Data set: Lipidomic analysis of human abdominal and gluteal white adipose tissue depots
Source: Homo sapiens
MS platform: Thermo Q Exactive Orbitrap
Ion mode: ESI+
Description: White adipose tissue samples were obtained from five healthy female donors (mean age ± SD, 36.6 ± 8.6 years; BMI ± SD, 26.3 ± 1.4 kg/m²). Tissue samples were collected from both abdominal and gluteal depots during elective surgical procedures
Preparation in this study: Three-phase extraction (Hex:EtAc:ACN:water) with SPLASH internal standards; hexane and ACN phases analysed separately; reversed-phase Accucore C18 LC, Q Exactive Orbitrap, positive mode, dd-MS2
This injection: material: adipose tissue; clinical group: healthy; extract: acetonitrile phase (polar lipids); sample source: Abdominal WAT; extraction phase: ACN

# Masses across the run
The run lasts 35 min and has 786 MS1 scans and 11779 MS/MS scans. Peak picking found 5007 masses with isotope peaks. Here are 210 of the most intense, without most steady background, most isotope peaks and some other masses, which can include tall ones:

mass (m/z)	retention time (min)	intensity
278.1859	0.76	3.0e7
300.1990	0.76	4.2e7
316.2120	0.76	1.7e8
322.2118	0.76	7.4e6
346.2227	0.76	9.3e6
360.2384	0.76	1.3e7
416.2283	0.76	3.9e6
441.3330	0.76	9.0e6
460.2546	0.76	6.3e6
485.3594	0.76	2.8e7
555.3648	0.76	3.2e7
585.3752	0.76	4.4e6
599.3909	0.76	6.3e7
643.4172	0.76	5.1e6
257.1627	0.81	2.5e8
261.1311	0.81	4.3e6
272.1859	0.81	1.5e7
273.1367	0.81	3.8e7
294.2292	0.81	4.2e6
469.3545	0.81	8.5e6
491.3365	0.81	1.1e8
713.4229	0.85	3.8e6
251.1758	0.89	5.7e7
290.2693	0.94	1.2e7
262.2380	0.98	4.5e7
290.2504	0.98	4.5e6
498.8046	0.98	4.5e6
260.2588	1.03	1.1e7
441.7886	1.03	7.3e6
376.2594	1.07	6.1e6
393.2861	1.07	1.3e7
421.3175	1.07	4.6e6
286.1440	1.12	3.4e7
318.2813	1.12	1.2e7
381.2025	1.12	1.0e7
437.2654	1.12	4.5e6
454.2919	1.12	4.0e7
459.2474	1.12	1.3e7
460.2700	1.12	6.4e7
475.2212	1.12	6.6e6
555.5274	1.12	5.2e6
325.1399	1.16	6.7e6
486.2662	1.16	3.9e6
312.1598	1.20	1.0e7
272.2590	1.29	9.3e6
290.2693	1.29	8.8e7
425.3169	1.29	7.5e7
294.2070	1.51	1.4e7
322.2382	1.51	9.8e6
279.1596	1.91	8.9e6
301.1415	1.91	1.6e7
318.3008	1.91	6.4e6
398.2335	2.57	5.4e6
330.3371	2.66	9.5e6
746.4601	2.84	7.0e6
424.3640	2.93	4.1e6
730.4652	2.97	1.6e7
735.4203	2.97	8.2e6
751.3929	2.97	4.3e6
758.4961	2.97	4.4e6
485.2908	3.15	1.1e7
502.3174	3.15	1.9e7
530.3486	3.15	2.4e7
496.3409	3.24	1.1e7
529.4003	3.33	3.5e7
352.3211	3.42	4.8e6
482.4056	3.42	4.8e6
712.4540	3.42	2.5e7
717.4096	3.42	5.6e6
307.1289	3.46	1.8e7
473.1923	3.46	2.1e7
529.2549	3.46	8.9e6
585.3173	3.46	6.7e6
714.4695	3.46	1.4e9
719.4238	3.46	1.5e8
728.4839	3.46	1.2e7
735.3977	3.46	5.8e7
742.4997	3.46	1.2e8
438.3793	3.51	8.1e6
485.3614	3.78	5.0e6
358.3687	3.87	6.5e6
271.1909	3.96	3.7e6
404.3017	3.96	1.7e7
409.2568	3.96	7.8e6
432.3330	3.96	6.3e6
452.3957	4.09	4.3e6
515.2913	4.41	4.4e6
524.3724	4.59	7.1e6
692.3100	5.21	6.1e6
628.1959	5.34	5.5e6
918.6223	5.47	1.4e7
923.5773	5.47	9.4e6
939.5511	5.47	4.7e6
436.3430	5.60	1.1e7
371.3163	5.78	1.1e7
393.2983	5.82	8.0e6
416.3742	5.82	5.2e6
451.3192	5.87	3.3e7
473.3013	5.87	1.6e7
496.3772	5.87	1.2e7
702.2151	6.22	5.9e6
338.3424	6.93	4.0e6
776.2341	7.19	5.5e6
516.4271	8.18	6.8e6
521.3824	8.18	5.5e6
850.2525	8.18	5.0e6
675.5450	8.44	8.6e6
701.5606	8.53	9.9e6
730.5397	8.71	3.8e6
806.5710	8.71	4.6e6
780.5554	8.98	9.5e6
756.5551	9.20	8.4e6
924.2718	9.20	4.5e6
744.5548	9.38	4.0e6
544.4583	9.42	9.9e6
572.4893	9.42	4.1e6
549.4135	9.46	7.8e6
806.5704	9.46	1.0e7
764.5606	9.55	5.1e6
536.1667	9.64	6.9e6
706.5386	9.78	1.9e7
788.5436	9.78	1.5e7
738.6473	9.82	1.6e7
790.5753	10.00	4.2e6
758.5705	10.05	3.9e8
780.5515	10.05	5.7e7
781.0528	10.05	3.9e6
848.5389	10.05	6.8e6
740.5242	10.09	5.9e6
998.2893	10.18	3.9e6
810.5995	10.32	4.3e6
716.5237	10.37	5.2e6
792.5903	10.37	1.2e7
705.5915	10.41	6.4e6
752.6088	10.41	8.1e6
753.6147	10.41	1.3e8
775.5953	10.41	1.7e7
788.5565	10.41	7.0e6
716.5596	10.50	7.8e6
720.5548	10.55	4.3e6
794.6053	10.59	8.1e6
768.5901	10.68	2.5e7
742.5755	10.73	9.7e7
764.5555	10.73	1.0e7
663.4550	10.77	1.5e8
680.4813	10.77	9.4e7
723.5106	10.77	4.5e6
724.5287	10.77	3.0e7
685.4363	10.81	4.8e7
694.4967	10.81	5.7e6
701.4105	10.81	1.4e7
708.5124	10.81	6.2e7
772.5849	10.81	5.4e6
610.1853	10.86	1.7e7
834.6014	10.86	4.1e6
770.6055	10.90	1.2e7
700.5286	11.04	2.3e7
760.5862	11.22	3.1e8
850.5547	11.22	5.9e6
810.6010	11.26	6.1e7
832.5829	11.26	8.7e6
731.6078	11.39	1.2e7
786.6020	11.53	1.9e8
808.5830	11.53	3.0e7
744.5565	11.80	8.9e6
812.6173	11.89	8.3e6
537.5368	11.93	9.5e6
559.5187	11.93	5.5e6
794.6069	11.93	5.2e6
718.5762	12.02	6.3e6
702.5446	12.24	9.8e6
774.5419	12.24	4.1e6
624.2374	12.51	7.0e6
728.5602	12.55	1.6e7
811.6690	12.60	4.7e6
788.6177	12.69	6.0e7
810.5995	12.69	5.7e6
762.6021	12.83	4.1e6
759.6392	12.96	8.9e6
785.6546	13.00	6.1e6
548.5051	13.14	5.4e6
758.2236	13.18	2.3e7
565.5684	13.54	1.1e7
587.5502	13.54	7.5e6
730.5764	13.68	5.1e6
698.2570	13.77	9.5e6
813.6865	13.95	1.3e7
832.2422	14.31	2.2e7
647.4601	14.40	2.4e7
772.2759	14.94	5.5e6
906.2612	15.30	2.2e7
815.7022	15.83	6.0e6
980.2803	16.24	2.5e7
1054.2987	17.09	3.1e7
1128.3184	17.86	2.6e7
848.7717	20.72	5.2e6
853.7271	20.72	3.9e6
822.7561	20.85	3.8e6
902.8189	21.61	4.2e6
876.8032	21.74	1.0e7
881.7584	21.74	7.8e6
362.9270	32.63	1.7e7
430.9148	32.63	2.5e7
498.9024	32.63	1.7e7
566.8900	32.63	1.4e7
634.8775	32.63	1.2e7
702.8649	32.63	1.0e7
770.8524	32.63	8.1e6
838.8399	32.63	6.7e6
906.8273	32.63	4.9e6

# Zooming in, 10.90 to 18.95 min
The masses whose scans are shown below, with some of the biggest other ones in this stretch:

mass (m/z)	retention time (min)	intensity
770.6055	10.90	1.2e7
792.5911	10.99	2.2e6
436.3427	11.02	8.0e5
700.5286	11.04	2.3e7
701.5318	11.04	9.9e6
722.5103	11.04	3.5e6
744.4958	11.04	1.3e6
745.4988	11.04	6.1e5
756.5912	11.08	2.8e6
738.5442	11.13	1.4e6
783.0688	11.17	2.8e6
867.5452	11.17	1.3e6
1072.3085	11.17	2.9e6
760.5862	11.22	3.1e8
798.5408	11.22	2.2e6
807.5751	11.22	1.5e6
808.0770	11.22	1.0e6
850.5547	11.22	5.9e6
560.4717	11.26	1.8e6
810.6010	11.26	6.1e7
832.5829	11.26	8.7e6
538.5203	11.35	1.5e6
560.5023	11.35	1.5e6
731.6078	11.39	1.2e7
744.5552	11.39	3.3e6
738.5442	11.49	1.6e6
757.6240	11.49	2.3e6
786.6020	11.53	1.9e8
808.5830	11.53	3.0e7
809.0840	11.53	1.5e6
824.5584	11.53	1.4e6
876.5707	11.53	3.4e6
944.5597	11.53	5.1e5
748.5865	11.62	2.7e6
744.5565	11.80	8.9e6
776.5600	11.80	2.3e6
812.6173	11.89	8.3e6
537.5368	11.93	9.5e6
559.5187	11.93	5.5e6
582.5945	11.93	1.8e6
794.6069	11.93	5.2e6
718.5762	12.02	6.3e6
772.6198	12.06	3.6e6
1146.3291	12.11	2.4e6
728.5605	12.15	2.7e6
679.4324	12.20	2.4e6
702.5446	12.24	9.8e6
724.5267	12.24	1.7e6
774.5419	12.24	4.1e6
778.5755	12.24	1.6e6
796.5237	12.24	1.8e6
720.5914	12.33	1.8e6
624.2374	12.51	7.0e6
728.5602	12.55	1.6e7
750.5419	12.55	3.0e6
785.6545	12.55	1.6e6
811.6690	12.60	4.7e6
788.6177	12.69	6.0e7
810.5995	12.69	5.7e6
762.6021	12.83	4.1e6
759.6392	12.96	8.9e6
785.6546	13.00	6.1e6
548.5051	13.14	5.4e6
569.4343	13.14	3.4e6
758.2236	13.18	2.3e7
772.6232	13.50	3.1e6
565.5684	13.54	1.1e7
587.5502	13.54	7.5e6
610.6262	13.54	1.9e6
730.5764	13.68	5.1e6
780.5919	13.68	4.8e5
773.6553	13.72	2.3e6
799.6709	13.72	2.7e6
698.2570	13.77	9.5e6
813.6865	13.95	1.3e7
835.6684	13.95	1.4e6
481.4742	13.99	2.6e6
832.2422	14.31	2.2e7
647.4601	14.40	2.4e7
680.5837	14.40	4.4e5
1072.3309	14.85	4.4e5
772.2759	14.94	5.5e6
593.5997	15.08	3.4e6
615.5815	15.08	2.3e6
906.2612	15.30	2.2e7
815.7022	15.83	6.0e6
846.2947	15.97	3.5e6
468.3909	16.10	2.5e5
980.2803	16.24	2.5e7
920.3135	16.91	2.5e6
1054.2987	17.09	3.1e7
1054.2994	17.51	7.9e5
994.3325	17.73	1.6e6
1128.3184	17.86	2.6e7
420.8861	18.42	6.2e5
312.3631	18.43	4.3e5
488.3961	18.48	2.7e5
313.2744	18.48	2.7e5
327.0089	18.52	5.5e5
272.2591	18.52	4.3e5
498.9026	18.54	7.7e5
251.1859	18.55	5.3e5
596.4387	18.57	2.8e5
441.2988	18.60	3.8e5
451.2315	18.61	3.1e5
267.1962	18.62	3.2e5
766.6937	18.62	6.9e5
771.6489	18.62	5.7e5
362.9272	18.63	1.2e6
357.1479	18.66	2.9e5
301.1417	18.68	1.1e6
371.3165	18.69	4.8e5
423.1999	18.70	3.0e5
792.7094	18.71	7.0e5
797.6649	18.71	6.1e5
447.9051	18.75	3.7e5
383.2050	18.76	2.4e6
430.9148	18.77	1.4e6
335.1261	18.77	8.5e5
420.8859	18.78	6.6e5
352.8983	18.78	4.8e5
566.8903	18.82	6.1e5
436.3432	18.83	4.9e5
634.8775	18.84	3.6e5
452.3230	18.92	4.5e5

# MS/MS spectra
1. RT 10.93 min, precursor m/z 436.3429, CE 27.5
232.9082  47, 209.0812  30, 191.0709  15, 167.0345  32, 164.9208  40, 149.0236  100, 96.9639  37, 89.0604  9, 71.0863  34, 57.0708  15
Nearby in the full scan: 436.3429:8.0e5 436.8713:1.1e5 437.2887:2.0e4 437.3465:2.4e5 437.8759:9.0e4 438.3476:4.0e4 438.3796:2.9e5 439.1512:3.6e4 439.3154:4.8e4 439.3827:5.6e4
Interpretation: Tentatively Diisononyl phthalate, CC(C)CCCCCCOC(=O)c1ccccc1C(=O)OCCCCCCC(C)C or a related isomer (C26H42O4, [M+NH4]+). Class: Benzene and substituted derivatives.
Ranked candidates for C26H42O4 [M+NH4]+: Diisononyl phthalate, CC(C)CCCCCCOC(=O)c1ccccc1C(=O)OCCCCCCC(C)C 26%; 3-O-pentadecyl 1-O-propyl benzene-1,3-dicarboxylate, CCCCCCCCCCCCCCCOC(=O)c1cccc(C(=O)OCCC)c1 3%; Dinonyl phthalate, CCCCCCCCCOC(=O)c1ccccc1C(=O)OCCCCCCCCC 3%; Octyl decyl phthalate, CCCCCCCCCCOC(=O)c1ccccc1C(=O)OCCCCCCCC 3%; not listed 65%
Peak formulas, by exact mass: 57.0708 C4H9+; 71.0863 C5H11+; 149.0236 C8H5O3+; 167.0345 C8H7O4+; 191.0709 C11H11O3+; 209.0812 C11H13O4+

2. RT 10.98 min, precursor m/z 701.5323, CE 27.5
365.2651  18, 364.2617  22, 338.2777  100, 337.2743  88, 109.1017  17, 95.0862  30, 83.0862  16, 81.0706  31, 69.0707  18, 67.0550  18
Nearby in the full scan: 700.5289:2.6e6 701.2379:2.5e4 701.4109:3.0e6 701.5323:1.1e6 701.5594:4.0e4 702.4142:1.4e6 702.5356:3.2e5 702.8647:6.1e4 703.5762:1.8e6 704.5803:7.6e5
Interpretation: The ion is C39H75NO7P+. Class: Glycerophospholipids. What was isolated is the M+1 isotope of that ion. The spectrum may be mixed.

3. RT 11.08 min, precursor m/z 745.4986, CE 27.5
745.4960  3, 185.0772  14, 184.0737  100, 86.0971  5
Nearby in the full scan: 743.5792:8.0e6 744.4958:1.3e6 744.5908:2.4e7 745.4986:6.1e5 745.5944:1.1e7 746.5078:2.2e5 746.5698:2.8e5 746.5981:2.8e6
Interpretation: Small ions: 86.0971 C5H12N+. Ranked ion formulas (unconfirmed): C40H70N2NaO9+ 0.24. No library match. The spectrum may be mixed.

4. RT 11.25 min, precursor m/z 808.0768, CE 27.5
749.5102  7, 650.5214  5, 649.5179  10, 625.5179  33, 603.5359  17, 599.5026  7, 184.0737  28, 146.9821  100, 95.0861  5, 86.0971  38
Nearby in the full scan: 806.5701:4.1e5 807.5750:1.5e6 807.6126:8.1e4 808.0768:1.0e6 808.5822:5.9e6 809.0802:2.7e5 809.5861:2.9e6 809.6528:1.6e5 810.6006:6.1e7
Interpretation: Small ions: 95.0861 C7H11+, 86.0971 C5H12N+. Formula: undetermined. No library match.

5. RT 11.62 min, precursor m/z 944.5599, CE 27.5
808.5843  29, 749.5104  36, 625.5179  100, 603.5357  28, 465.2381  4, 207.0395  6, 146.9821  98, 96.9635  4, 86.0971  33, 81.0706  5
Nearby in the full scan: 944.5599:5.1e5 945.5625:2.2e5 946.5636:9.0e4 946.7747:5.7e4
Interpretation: Small ions: 86.0971 C5H12N+, 81.0706 C6H9+. Formula: undetermined. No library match.

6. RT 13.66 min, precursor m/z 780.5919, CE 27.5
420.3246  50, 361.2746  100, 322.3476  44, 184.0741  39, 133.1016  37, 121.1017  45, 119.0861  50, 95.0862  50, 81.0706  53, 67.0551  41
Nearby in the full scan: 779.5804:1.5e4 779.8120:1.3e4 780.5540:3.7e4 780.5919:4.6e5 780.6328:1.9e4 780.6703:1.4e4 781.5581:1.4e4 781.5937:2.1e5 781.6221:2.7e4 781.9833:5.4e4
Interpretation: The ion is C45H83NO7P+. Class: Glycerophospholipids. A better scan would help confirm this.
Peak formulas, by exact mass: 67.0551 C5H7+; 81.0706 C6H9+; 95.0862 C7H11+; 119.0861 C9H11+; 121.1017 C9H13+; 133.1016 C10H13+; 184.0741 C5H15NO4P+; 322.3476 C22H44N+; 361.2746 C23H37O3+; 420.3246 C22H47NO4P+

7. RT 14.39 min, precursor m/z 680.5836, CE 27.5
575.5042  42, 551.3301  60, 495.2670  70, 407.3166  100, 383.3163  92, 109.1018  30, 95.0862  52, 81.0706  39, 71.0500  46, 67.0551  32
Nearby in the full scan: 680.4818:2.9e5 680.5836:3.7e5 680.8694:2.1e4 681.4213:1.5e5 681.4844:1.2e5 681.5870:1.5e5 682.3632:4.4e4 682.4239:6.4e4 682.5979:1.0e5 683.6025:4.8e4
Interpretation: Tentative composition C41H78NO6+.
Peak formulas, by exact mass: 67.0551 C5H7+; 71.0500 C4H7O+; 81.0706 C6H9+; 95.0862 C7H11+; 109.1018 C8H13+; 383.3163 C23H43O4+; 407.3166 C25H43O4+; 575.5042 C37H67O4+

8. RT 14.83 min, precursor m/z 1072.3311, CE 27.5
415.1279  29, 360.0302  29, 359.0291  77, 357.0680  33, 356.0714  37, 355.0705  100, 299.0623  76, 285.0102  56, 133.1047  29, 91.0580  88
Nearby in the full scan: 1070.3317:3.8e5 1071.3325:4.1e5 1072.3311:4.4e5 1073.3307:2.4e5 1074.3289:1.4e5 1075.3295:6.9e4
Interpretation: Reads as siloxane background ion.

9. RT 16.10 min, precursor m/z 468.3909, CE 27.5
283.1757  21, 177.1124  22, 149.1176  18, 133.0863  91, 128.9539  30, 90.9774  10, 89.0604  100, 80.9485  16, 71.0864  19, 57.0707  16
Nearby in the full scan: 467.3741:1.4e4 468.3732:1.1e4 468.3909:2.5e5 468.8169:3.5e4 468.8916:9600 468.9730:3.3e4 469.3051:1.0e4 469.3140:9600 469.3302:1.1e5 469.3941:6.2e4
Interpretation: Likely formula C24H50O7 ([M+NH4]+, ion C24H54NO7+). Class: Organooxygen compounds.
Ranked candidates for C24H50O7 [M+NH4]+: Hexaethylene glycol monododecyl ether, CCCCCCCCCCCCOCCOCCOCCOCCOCCOCCO 36%; not listed 64%
Peak formulas, by exact mass: 57.0707 C4H9+; 71.0864 C5H11+; 149.1176 C7H17O3+; 283.1757 C12H27O7+

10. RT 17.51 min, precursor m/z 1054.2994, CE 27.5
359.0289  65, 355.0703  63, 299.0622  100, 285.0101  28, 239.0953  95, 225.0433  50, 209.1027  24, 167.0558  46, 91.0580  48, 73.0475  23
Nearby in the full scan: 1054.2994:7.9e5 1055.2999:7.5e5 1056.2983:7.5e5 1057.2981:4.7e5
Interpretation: Reads as siloxane background ion.

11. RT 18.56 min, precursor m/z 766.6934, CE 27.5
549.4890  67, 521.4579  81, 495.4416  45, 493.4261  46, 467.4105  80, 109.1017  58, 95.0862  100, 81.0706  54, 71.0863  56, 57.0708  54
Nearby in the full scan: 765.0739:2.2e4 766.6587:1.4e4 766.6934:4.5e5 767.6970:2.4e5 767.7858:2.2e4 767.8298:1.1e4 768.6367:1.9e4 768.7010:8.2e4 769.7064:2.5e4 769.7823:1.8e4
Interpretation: [M+NH4]+ of TG 44:1, C47H88O6 (rule-based lipid annotation). Sum composition; the individual chains are not resolved.
Peak formulas, by exact mass: 57.0708 C4H9+; 71.0863 C5H11+; 81.0706 C6H9+; 95.0862 C7H11+; 109.1017 C8H13+; 467.4105 C29H55O4+; 493.4261 C31H57O4+; 495.4416 C31H59O4+; 521.4579 C33H61O4+; 549.4890 C35H65O4+

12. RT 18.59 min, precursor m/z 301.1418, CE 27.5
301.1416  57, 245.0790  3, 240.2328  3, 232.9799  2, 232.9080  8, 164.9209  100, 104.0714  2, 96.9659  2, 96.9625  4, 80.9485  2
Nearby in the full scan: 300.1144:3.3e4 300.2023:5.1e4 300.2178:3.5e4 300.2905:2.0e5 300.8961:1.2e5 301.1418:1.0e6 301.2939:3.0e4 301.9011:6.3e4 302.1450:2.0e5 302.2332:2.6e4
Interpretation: The ion is C16H22NaO4+. This ion alone may not settle the call. Much of the strong signal is not assigned to this ion.

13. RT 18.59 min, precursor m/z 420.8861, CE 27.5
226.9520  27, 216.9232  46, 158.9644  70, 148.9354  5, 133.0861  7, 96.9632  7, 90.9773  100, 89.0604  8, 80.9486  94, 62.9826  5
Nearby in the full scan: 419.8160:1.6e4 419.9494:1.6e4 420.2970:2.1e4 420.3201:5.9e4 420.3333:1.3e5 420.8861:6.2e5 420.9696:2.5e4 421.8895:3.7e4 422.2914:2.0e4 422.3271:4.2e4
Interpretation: Reads as inorganic or metal-containing ion.

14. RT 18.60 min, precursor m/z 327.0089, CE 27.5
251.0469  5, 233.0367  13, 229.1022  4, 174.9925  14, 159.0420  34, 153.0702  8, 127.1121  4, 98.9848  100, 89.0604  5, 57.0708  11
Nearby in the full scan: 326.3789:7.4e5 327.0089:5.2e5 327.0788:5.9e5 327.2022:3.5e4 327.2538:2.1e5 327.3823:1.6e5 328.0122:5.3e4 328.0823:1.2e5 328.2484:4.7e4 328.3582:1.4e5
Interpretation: Tentative composition C9H19Cl3O4P+. The spectrum may be mixed.

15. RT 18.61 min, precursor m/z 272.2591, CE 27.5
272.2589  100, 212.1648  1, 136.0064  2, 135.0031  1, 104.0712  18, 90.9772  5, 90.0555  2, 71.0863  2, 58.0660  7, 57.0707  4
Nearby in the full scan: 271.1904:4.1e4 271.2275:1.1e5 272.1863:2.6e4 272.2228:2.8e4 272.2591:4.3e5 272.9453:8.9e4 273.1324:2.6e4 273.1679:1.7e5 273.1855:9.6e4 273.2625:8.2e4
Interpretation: Tentatively 2-(Dodecyldimethylammonio)acetate, CCCCCCCCCCCC[N+](C)(C)CC(=O)[O-] or a related isomer (C16H33NO2, [M+H]+). Class: Carboxylic acids and derivatives.
Peak formulas, by exact mass: 57.0707 C4H9+; 58.0660 C3H8N+; 71.0863 C5H11+; 90.0555 C3H8NO2+; 104.0712 C4H10NO2+; 272.2589 C16H34NO2+ (precursor)

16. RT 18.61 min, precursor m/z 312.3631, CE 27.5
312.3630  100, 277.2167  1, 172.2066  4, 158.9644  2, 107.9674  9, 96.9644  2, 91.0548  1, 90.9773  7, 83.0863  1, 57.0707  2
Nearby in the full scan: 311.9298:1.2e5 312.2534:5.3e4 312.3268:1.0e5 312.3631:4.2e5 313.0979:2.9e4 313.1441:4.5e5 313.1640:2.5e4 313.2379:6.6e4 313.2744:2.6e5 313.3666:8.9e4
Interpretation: Small ions: 172.2066 C11H26N+, 91.0548 C7H7+. Formula: undetermined. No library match.

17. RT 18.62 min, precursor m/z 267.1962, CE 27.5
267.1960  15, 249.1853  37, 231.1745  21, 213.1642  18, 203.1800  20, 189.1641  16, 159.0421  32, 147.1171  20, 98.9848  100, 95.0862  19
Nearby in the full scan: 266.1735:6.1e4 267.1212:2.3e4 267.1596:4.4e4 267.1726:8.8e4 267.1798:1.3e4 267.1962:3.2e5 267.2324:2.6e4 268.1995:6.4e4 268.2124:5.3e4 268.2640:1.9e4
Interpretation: The ion is C16H27O3+.
Peak formulas, by exact mass: 95.0862 C7H11+; 147.1171 C11H15+; 189.1641 C14H21+ (C2H6O3 lost); 203.1800 C15H23+ (CH2O2 + H2O lost); 213.1642 C16H21+ (3 H2O lost); 231.1745 C16H23O+ (2 H2O lost); 249.1853 C16H25O2+ (H2O lost); 267.1960 C16H27O3+ (precursor)

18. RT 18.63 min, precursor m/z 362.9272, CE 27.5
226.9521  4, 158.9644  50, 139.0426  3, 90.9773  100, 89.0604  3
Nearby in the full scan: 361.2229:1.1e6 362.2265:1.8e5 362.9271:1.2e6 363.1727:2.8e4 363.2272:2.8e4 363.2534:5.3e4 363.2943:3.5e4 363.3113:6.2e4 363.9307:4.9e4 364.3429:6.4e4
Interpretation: Reads as salt cluster ion.

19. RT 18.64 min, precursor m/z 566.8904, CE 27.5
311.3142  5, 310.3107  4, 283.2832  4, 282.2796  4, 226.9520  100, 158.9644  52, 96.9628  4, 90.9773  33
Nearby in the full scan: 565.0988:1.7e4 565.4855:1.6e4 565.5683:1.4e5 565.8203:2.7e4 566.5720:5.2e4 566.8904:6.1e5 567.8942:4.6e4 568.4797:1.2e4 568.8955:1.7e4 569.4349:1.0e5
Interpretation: Reads as salt cluster ion.

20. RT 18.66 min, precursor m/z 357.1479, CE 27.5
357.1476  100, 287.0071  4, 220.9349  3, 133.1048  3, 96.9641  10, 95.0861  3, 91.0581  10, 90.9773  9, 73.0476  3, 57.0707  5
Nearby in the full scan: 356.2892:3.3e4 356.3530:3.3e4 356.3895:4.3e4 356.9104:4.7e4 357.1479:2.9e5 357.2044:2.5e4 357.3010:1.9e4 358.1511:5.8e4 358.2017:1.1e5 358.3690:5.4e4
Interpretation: The ion is C24H21O3+. Possibly formed in the source.

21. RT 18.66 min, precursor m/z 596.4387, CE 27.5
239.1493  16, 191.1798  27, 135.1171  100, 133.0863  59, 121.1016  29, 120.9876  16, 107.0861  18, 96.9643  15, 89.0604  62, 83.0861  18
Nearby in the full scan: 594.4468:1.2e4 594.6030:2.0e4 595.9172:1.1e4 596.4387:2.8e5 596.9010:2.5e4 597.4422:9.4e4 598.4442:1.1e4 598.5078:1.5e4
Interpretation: Tentative composition C30H62NO10+.
Peak formulas, by exact mass: 83.0861 C6H11+; 89.0604 C4H9O2+; 107.0861 C8H11+; 121.1016 C9H13+; 133.0863 C6H13O3+; 135.1171 C10H15+; 191.1798 C14H23+; 239.1493 C10H23O6+

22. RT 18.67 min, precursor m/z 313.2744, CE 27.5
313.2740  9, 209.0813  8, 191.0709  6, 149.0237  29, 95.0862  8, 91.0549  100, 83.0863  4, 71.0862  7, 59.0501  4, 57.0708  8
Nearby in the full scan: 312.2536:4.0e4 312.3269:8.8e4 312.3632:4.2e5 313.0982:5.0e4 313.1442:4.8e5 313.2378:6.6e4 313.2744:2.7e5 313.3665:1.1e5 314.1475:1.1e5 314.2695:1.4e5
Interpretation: A weak lead: MG 16:0, C19H38O4, [M+H-H2O]+. The spectrum may be mixed.
Peak formulas, by exact mass: 57.0708 C4H9+; 59.0501 C3H7O+; 71.0862 C5H11+; 91.0549 C7H7+; 95.0862 C7H11+; 313.2740 C19H37O3+ (precursor)

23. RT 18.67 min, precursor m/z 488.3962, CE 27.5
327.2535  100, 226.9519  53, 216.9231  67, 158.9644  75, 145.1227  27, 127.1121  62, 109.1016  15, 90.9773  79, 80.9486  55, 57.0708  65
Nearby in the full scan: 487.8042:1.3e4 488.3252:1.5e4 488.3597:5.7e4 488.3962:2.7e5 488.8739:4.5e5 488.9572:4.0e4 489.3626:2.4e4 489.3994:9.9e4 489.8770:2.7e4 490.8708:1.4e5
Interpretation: Tentative composition C27H54NO6+. The spectrum may be mixed.

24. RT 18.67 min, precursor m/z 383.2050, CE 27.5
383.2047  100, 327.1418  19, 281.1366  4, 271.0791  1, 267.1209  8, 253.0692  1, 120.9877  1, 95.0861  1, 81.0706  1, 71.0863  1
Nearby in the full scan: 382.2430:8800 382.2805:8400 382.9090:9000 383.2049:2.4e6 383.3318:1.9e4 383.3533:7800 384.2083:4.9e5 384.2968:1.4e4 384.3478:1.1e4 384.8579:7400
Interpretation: [M+Na]+ of C18H32O7, probably Tributyl citrate, CCCCOC(=O)CC(O)(CC(=O)OCCCC)C(=O)OCCCC. Class: Carboxylic acids and derivatives.
Ranked candidates for C18H32O7 [M+Na]+: Tributyl citrate, CCCCOC(=O)CC(O)(CC(=O)OCCCC)C(=O)OCCCC 89%; tris(2-methylpropyl) 2-hydroxypropane-1,2,3-tricarboxylate, CC(C)COC(=O)CC(O)(CC(=O)OCC(C)C)C(=O)OCC(C)C 6%; not listed 5%
Peak formulas, by exact mass: 71.0863 C5H11+; 81.0706 C6H9+; 95.0861 C7H11+; 253.0692 C10H14NaO6+; 267.1209 C12H20NaO5+; 271.0791 C10H16NaO7+; 281.1366 C13H22NaO5+; 327.1418 C14H24NaO7+ (C4H8 lost); 383.2047 C18H32NaO7+ (precursor)

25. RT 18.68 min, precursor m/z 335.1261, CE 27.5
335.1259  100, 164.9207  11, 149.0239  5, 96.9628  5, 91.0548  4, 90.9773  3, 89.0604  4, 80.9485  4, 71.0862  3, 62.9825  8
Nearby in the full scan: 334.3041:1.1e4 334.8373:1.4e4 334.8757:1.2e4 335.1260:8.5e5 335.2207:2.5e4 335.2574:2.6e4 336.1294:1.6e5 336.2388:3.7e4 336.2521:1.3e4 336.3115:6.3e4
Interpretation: The ion is C19H20NaO4+. This ion alone may not settle the call.

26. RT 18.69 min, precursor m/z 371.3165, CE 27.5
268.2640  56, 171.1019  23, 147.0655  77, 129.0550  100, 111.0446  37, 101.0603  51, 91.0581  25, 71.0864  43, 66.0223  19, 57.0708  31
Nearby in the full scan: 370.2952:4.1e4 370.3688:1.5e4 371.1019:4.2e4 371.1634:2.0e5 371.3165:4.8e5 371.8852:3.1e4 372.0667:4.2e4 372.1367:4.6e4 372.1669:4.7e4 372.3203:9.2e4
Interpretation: [M+H]+ of C22H42O4; best candidate, uncertain: Di(2-ethylhexyl) adipate, CCCCC(CC)COC(=O)CCCCC(=O)OCC(CC)CCCC. Class: Fatty Acyls.
Ranked candidates for C22H42O4 [M+H]+: Di(2-ethylhexyl) adipate, CCCCC(CC)COC(=O)CCCCC(=O)OCC(CC)CCCC 67%; Dioctyl adipate, CCCCCCCCOC(=O)CCCCC(=O)OCCCCCCCC 8%; not listed 25%
Peak formulas, by exact mass: 57.0708 C4H9+; 71.0864 C5H11+; 101.0603 C5H9O2+; 111.0446 C6H7O2+; 129.0550 C6H9O3+; 147.0655 C6H11O4+; 171.1019 C9H15O3+

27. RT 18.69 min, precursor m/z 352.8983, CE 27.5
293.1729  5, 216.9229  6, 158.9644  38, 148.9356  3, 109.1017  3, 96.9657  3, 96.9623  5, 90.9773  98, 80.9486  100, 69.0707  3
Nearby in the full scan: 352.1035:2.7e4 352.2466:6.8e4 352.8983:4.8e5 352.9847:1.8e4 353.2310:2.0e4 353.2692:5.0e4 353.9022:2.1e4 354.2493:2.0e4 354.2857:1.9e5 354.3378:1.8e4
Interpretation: Reads as inorganic or metal-containing ion.

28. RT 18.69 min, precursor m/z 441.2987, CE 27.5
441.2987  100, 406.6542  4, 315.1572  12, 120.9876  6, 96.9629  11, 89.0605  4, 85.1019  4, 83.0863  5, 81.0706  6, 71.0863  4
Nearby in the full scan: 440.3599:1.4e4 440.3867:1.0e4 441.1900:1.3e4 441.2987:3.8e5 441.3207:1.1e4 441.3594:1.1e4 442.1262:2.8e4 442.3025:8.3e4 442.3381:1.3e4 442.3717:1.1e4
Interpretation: Tentatively Diisononyl phthalate, CC(C)CCCCCCOC(=O)c1ccccc1C(=O)OCCCCCCC(C)C or a related isomer (C26H42O4, [M+Na]+).

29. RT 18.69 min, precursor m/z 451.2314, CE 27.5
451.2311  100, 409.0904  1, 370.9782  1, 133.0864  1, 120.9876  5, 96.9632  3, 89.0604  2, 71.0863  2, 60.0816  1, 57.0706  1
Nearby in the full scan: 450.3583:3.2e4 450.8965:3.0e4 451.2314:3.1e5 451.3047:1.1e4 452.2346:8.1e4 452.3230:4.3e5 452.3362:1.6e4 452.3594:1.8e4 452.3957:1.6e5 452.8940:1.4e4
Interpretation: The ion is C22H36NaO8+. This ion alone may not settle the call.

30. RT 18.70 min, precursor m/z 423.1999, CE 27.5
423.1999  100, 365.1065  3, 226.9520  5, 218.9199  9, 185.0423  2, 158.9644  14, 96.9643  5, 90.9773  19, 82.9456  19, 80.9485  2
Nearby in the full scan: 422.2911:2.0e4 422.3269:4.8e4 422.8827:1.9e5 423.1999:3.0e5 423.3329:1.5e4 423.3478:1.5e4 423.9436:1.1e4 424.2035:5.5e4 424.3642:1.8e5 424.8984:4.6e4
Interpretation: The ion is C20H32NaO8+. This ion alone may not settle the call.

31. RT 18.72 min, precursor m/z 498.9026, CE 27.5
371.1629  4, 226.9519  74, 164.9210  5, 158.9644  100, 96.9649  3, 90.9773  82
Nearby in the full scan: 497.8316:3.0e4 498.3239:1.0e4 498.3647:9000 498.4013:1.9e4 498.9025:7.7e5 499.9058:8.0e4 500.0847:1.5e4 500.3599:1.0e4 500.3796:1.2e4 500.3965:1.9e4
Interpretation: Reads as salt cluster ion.

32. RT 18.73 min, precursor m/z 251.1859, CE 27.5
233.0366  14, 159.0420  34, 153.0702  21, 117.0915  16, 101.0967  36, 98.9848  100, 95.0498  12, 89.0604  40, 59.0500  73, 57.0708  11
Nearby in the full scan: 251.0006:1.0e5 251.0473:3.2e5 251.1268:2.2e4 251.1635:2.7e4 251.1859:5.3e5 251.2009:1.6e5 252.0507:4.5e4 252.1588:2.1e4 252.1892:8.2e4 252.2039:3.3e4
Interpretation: Likely formula C12H26O5 ([M+H]+, ion C12H27O5+). Class: Organooxygen compounds. The spectrum may be mixed.
Ranked candidates for C12H26O5 [M+H]+: Tetrapropylene glycol, CC(O)COC(C)COC(C)COC(C)CO 31%; 1-[2-[2-(2-hydroxypropoxy)propoxy]propoxy]propan-2-ol, CC(O)COCC(C)OCC(C)OCC(C)O 6%; 3-[3-[3-(3-hydroxypropoxy)propoxy]propoxy]propan-1-ol, OCCCOCCCOCCCOCCCO 5%; CC(O)COC(C)COCC(C)OCC(C)O 3%; not listed 55%
Peak formulas, by exact mass: 57.0708 C4H9+; 59.0500 C3H7O+; 89.0604 C4H9O2+; 95.0498 C6H7O+; 101.0967 C6H13O+; 117.0915 C6H13O2+

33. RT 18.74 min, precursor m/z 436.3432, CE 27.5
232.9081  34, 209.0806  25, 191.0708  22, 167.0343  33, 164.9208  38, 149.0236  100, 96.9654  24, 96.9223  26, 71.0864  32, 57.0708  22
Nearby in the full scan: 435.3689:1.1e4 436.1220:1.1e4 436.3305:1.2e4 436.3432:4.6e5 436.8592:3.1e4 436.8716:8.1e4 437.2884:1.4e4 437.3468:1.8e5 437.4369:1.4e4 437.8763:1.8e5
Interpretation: Tentatively Diisononyl phthalate, CC(C)CCCCCCOC(=O)c1ccccc1C(=O)OCCCCCCC(C)C or a related isomer (C26H42O4, [M+NH4]+). Class: Benzene and substituted derivatives.
Ranked candidates for C26H42O4 [M+NH4]+: Diisononyl phthalate, CC(C)CCCCCCOC(=O)c1ccccc1C(=O)OCCCCCCC(C)C 26%; 3-O-pentadecyl 1-O-propyl benzene-1,3-dicarboxylate, CCCCCCCCCCCCCCCOC(=O)c1cccc(C(=O)OCCC)c1 3%; Dinonyl phthalate, CCCCCCCCCOC(=O)c1ccccc1C(=O)OCCCCCCCCC 3%; Octyl decyl phthalate, CCCCCCCCCCOC(=O)c1ccccc1C(=O)OCCCCCCCC 3%; not listed 65%
Peak formulas, by exact mass: 57.0708 C4H9+; 71.0864 C5H11+; 149.0236 C8H5O3+; 167.0343 C8H7O4+; 191.0708 C11H11O3+; 209.0806 C11H13O4+

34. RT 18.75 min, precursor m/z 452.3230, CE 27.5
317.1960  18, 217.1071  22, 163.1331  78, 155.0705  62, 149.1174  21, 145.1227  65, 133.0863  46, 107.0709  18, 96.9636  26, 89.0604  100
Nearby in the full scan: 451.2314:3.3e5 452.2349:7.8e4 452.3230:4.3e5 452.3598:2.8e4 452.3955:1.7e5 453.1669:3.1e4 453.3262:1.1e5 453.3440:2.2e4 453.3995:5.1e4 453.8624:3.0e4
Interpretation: [M+NH4]+ of C22H42O8, probably Bis[2-(2-butoxyethoxy)ethyl] hexandioate, CCCCOCCOCCOC(=O)CCCCC(=O)OCCOCCOCCCC.
Ranked candidates for C22H42O8 [M+NH4]+: Bis[2-(2-butoxyethoxy)ethyl] hexandioate, CCCCOCCOCCOC(=O)CCCCC(=O)OCCOCCOCCCC 72%; not listed 28%
Peak formulas, by exact mass: 89.0604 C4H9O2+; 107.0709 C4H11O3+; 133.0863 C6H13O3+; 145.1227 C8H17O2+; 149.1174 C7H17O3+; 155.0705 C8H11O3+; 163.1331 C8H19O3+; 217.1071 C10H17O5+

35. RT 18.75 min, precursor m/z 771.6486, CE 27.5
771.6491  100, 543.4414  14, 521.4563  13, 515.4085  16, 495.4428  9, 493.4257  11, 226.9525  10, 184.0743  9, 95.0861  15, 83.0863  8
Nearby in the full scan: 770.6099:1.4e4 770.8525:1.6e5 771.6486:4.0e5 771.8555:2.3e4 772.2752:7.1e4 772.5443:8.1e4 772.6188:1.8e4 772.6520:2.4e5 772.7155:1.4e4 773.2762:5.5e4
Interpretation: Comes out with scan 11, and the two masses fit one molecule, C47H88O6, as [M+NH4]+ there and [M+Na]+ here. Going by this scan only: Small ions: 95.0861 C7H11+. Formula: undetermined. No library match.

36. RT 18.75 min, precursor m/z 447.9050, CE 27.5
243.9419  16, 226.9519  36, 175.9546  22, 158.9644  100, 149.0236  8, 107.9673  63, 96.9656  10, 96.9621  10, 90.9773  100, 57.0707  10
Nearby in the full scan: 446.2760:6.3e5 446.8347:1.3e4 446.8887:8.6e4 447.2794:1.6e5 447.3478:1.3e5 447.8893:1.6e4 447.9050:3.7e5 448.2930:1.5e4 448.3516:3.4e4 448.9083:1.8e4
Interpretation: Reads as inorganic or metal-containing ion.

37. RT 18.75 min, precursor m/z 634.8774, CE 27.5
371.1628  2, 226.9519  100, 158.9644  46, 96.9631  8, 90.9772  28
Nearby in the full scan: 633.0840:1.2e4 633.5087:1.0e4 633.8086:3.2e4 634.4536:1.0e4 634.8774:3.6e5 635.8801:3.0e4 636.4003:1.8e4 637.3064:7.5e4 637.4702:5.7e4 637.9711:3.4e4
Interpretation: Reads as salt cluster ion.

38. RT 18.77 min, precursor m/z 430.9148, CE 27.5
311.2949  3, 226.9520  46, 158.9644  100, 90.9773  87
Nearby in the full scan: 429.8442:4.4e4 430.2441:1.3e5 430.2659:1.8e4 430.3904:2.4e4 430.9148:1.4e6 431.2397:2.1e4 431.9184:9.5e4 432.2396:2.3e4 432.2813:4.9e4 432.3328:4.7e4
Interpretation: Reads as salt cluster ion.

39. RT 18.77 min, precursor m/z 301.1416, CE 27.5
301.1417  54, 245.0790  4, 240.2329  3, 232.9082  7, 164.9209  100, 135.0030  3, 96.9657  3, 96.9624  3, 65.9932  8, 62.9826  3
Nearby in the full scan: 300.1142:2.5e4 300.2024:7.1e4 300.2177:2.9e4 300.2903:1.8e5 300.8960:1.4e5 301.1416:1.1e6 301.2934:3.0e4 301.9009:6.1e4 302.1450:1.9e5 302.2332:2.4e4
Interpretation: The ion is C16H22NaO4+. This ion alone may not settle the call. Much of the strong signal is not assigned to this ion.

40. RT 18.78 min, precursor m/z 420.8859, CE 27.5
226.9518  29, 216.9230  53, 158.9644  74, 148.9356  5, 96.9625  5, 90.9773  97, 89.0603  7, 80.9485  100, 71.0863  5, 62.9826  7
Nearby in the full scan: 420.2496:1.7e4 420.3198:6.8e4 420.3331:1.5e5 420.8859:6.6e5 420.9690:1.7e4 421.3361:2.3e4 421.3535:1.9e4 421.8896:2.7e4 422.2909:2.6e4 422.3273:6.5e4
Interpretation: Reads as inorganic or metal-containing ion.

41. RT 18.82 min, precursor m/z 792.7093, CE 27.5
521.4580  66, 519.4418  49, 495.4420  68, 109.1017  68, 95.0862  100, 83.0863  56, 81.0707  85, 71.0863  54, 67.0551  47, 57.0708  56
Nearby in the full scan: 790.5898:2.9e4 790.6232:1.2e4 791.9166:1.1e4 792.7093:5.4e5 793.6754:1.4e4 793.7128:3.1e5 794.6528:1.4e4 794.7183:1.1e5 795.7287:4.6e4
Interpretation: [M+NH4]+ of TG 46:2, C49H90O6 (rule-based lipid annotation).
Peak formulas, by exact mass: 57.0708 C4H9+; 67.0551 C5H7+; 71.0863 C5H11+; 81.0707 C6H9+; 83.0863 C6H11+; 95.0862 C7H11+; 109.1017 C8H13+; 495.4420 C31H59O4+; 519.4418 C33H59O4+; 521.4580 C33H61O4+

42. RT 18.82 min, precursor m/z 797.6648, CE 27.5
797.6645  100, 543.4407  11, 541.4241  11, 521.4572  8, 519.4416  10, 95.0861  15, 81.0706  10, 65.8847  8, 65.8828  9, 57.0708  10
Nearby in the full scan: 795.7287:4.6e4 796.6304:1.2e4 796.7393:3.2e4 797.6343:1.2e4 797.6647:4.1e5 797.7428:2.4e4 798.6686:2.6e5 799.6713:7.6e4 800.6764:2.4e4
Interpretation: Comes out with scan 41, and the two masses fit one molecule, C49H90O6, as [M+NH4]+ there and [M+Na]+ here. The ion is then C49H90NaO6+.
Peak formulas, by exact mass: 57.0708 C4H9+; 81.0706 C6H9+; 95.0861 C7H11+; 519.4416 C33H59O4+; 541.4241 C33H58NaO4+; 797.6645 C49H90NaO6+ (precursor)

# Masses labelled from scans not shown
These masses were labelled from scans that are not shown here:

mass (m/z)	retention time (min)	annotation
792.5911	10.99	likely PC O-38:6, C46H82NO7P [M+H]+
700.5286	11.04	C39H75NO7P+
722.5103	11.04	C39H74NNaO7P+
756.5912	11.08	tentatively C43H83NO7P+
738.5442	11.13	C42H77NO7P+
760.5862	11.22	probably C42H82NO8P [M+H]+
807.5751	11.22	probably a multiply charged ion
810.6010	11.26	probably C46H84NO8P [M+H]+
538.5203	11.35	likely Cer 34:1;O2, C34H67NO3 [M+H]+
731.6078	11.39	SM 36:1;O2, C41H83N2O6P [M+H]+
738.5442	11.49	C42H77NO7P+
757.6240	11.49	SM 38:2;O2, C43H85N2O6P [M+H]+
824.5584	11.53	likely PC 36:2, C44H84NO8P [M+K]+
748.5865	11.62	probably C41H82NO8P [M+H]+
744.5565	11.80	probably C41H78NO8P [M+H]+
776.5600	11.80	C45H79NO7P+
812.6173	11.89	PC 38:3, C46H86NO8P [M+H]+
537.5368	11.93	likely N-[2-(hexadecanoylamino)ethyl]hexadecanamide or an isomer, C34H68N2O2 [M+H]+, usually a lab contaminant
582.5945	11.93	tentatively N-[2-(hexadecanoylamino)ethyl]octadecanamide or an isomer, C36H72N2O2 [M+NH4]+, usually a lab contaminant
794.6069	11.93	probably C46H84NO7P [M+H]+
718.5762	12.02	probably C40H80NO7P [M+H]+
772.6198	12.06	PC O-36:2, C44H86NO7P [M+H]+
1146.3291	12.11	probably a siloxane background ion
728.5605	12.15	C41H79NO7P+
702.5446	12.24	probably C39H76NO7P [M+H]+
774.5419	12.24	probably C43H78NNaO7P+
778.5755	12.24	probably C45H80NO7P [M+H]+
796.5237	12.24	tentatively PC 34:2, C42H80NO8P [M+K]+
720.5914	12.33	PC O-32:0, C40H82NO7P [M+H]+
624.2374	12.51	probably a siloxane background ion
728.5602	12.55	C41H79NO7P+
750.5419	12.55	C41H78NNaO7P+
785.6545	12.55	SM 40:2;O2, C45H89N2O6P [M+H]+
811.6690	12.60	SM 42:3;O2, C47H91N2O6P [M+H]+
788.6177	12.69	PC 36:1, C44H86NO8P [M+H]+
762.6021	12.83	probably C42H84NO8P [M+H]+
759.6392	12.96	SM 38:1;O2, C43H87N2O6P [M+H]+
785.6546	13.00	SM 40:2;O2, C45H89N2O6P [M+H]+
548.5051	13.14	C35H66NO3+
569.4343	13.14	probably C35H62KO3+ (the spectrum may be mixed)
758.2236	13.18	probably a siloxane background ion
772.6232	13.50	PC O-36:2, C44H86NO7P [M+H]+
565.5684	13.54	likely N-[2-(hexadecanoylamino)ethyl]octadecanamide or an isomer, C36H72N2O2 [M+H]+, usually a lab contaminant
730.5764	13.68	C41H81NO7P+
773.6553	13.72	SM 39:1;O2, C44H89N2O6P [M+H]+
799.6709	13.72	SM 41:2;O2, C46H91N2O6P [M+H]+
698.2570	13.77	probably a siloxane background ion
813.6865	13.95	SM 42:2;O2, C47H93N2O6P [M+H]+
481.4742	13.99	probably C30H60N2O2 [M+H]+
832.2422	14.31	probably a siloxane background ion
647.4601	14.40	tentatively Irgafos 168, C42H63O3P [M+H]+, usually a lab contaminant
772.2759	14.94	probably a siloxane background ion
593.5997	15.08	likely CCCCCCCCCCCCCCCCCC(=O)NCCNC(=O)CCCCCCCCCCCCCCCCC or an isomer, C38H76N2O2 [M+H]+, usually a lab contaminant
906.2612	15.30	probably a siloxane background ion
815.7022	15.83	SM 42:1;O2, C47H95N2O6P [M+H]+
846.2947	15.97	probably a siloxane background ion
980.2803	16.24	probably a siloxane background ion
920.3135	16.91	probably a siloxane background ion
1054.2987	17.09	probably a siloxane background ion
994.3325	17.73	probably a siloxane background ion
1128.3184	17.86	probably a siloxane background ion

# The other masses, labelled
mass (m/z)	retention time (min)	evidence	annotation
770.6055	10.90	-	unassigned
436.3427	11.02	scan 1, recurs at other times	tentatively Diisononyl phthalate or an isomer, C26H42O4 [M+NH4]+, usually a lab contaminant (perhaps background, or a peak's tail)
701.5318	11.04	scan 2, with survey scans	probably an isotope peak of 700.5286
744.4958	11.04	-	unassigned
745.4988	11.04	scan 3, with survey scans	probably an isotope peak of 744.4958
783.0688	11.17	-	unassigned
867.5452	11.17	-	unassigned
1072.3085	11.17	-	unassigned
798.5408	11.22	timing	probably [M+K]+ of the molecule that gives 760.5862 (C42H82NO8P)
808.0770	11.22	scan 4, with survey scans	probably an isotope peak of 807.5751
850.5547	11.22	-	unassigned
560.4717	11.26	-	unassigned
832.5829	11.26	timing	probably [M+Na]+ of the molecule that gives 810.6010 (C46H84NO8P)
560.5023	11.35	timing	probably [M+Na]+ of the molecule that gives 538.5203 (likely Cer 34:1;O2)
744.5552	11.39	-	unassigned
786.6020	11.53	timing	probably [M+H]+ of the molecule that gives 824.5584 (likely PC 36:2)
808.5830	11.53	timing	probably [M+Na]+ of the molecule that gives 824.5584 (likely PC 36:2)
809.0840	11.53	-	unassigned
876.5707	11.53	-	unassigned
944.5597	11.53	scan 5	unassigned
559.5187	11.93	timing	probably [M+Na]+ of the molecule that gives 537.5368 (likely N-[2-(hexadecanoylamino)ethyl]hexadecanamide or an isomer), usually a lab contaminant
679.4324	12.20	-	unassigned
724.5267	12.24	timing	probably [M+Na]+ of the molecule that gives 702.5446 (C39H76NO7P)
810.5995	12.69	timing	probably [M+Na]+ of the molecule that gives 788.6177 (PC 36:1)
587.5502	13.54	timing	probably [M+Na]+ of the molecule that gives 565.5684 (likely N-[2-(hexadecanoylamino)ethyl]octadecanamide or an isomer), usually a lab contaminant
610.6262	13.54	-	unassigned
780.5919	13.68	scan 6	probably C45H83NO7P+
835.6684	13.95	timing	probably [M+Na]+ of the molecule that gives 813.6865 (SM 42:2;O2)
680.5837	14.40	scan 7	tentatively C41H78NO6+
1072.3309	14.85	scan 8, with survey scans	probably an isotope peak of 1070.3314
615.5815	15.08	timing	probably [M+Na]+ of the molecule that gives 593.5997 (C38H76N2O2), usually a lab contaminant
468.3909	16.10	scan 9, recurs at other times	probably C24H50O7 [M+NH4]+ (perhaps background, or a peak's tail)
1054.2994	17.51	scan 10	probably a siloxane background ion
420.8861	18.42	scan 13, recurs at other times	probably an inorganic or metal-containing ion (perhaps background, or a peak's tail)
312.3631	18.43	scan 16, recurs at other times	unassigned (perhaps background, or a peak's tail)
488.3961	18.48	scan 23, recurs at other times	tentatively C27H54NO6+ (the spectrum may be mixed) (perhaps background, or a peak's tail)
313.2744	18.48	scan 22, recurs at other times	tentatively MG 16:0, C19H38O4 [M+H-H2O]+ (the spectrum may be mixed) (perhaps background, or a peak's tail)
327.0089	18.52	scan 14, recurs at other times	tentatively C9H19Cl3O4P+ (the spectrum may be mixed) (perhaps background, or a peak's tail)
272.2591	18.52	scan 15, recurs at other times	tentatively 2-(Dodecyldimethylammonio)acetate or an isomer, C16H33NO2 [M+H]+, usually a lab contaminant (perhaps background, or a peak's tail)
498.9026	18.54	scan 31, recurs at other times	probably a salt cluster ion (perhaps background, or a peak's tail)
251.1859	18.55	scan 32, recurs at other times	probably C12H26O5 [M+H]+ (the spectrum may be mixed) (perhaps background, or a peak's tail)
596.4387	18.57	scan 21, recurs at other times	tentatively C30H62NO10+ (perhaps background, or a peak's tail)
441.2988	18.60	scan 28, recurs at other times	tentatively Diisononyl phthalate or an isomer, C26H42O4 [M+Na]+, usually a lab contaminant (perhaps background, or a peak's tail)
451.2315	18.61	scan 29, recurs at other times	probably C22H36NaO8+ (perhaps background, or a peak's tail)
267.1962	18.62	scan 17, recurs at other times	C16H27O3+ (perhaps background, or a peak's tail)
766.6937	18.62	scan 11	TG 44:1, C47H88O6 [M+NH4]+
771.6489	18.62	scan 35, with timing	probably [M+Na]+ of the molecule that gives 766.6937 (TG 44:1)
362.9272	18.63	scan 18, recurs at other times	probably a salt cluster ion (perhaps background, or a peak's tail)
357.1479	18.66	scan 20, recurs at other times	probably C24H21O3+ (perhaps background, or a peak's tail)
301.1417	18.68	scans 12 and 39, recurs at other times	probably C16H22NaO4+ (the spectrum may be mixed) (perhaps background, or a peak's tail)
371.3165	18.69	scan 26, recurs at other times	tentatively Di(2-ethylhexyl) adipate, C22H42O4 [M+H]+, usually a lab contaminant (perhaps background, or a peak's tail)
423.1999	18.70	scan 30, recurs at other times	probably C20H32NaO8+ (perhaps background, or a peak's tail)
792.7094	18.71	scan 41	TG 46:2, C49H90O6 [M+NH4]+
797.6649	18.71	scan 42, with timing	probably [M+Na]+ of the molecule that gives 792.7094 (TG 46:2)
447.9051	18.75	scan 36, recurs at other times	probably an inorganic or metal-containing ion (perhaps background, or a peak's tail)
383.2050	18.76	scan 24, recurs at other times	likely Tributyl citrate, C18H32O7 [M+Na]+, usually a lab contaminant (perhaps background, or a peak's tail)
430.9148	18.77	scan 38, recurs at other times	probably a salt cluster ion (perhaps background, or a peak's tail)
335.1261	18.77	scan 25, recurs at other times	probably C19H20NaO4+ (perhaps background, or a peak's tail)
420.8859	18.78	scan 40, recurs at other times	probably an inorganic or metal-containing ion (perhaps background, or a peak's tail)
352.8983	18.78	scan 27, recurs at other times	probably an inorganic or metal-containing ion (perhaps background, or a peak's tail)
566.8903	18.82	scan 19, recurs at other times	probably a salt cluster ion (perhaps background, or a peak's tail)
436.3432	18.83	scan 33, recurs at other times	tentatively Diisononyl phthalate or an isomer, C26H42O4 [M+NH4]+, usually a lab contaminant (perhaps background, or a peak's tail)
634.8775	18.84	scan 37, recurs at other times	probably a salt cluster ion (perhaps background, or a peak's tail)
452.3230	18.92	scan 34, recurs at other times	likely Bis[2-(2-butoxyethoxy)ethyl] hexandioate, C22H42O8 [M+NH4]+, usually a lab contaminant (perhaps background, or a peak's tail)

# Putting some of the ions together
- At 11.22 min, 2 masses probably come from one molecule, C42H82NO8P: 760.5862 [M+H]+ and 798.5408 [M+K]+.
- At 11.26 min, 2 masses probably come from one molecule, C46H84NO8P: 810.6010 [M+H]+ and 832.5829 [M+Na]+.
- At 11.35 min, 2 masses probably come from one molecule, likely Cer 34:1;O2 (C34H67NO3): 538.5203 [M+H]+ and 560.5023 [M+Na]+.
- At 11.53 min, 3 masses probably come from one molecule, likely PC 36:2 (C44H84NO8P): 824.5584 [M+K]+, 786.6020 [M+H]+ and 808.5830 [M+Na]+.
- At 11.93 min, 2 masses probably come from one molecule, likely N-[2-(hexadecanoylamino)ethyl]hexadecanamide or an isomer (C34H68N2O2), usually a lab contaminant: 537.5368 [M+H]+ and 559.5187 [M+Na]+.
- At 12.24 min, 2 masses probably come from one molecule, C39H76NO7P: 702.5446 [M+H]+ and 724.5267 [M+Na]+.
- At 12.69 min, 2 masses probably come from one molecule, PC 36:1 (C44H86NO8P): 788.6177 [M+H]+ and 810.5995 [M+Na]+.
- At 13.54 min, 2 masses probably come from one molecule, likely N-[2-(hexadecanoylamino)ethyl]octadecanamide or an isomer (C36H72N2O2), usually a lab contaminant: 565.5684 [M+H]+ and 587.5502 [M+Na]+.
- At 13.95 min, 2 masses probably come from one molecule, SM 42:2;O2 (C47H93N2O6P): 813.6865 [M+H]+ and 835.6684 [M+Na]+.
- At 15.08 min, 2 masses probably come from one molecule, likely CCCCCCCCCCCCCCCCCC(=O)NCCNC(=O)CCCCCCCCCCCCCCCCC or an isomer (C38H76N2O2), usually a lab contaminant: 593.5997 [M+H]+ and 615.5815 [M+Na]+.
- At 18.62 min, 2 masses probably come from one molecule, TG 44:1 (C47H88O6): 766.6937 [M+NH4]+ and 771.6489 [M+Na]+.
- At 18.71 min, 2 masses probably come from one molecule, TG 46:2 (C49H90O6): 792.7094 [M+NH4]+ and 797.6649 [M+Na]+.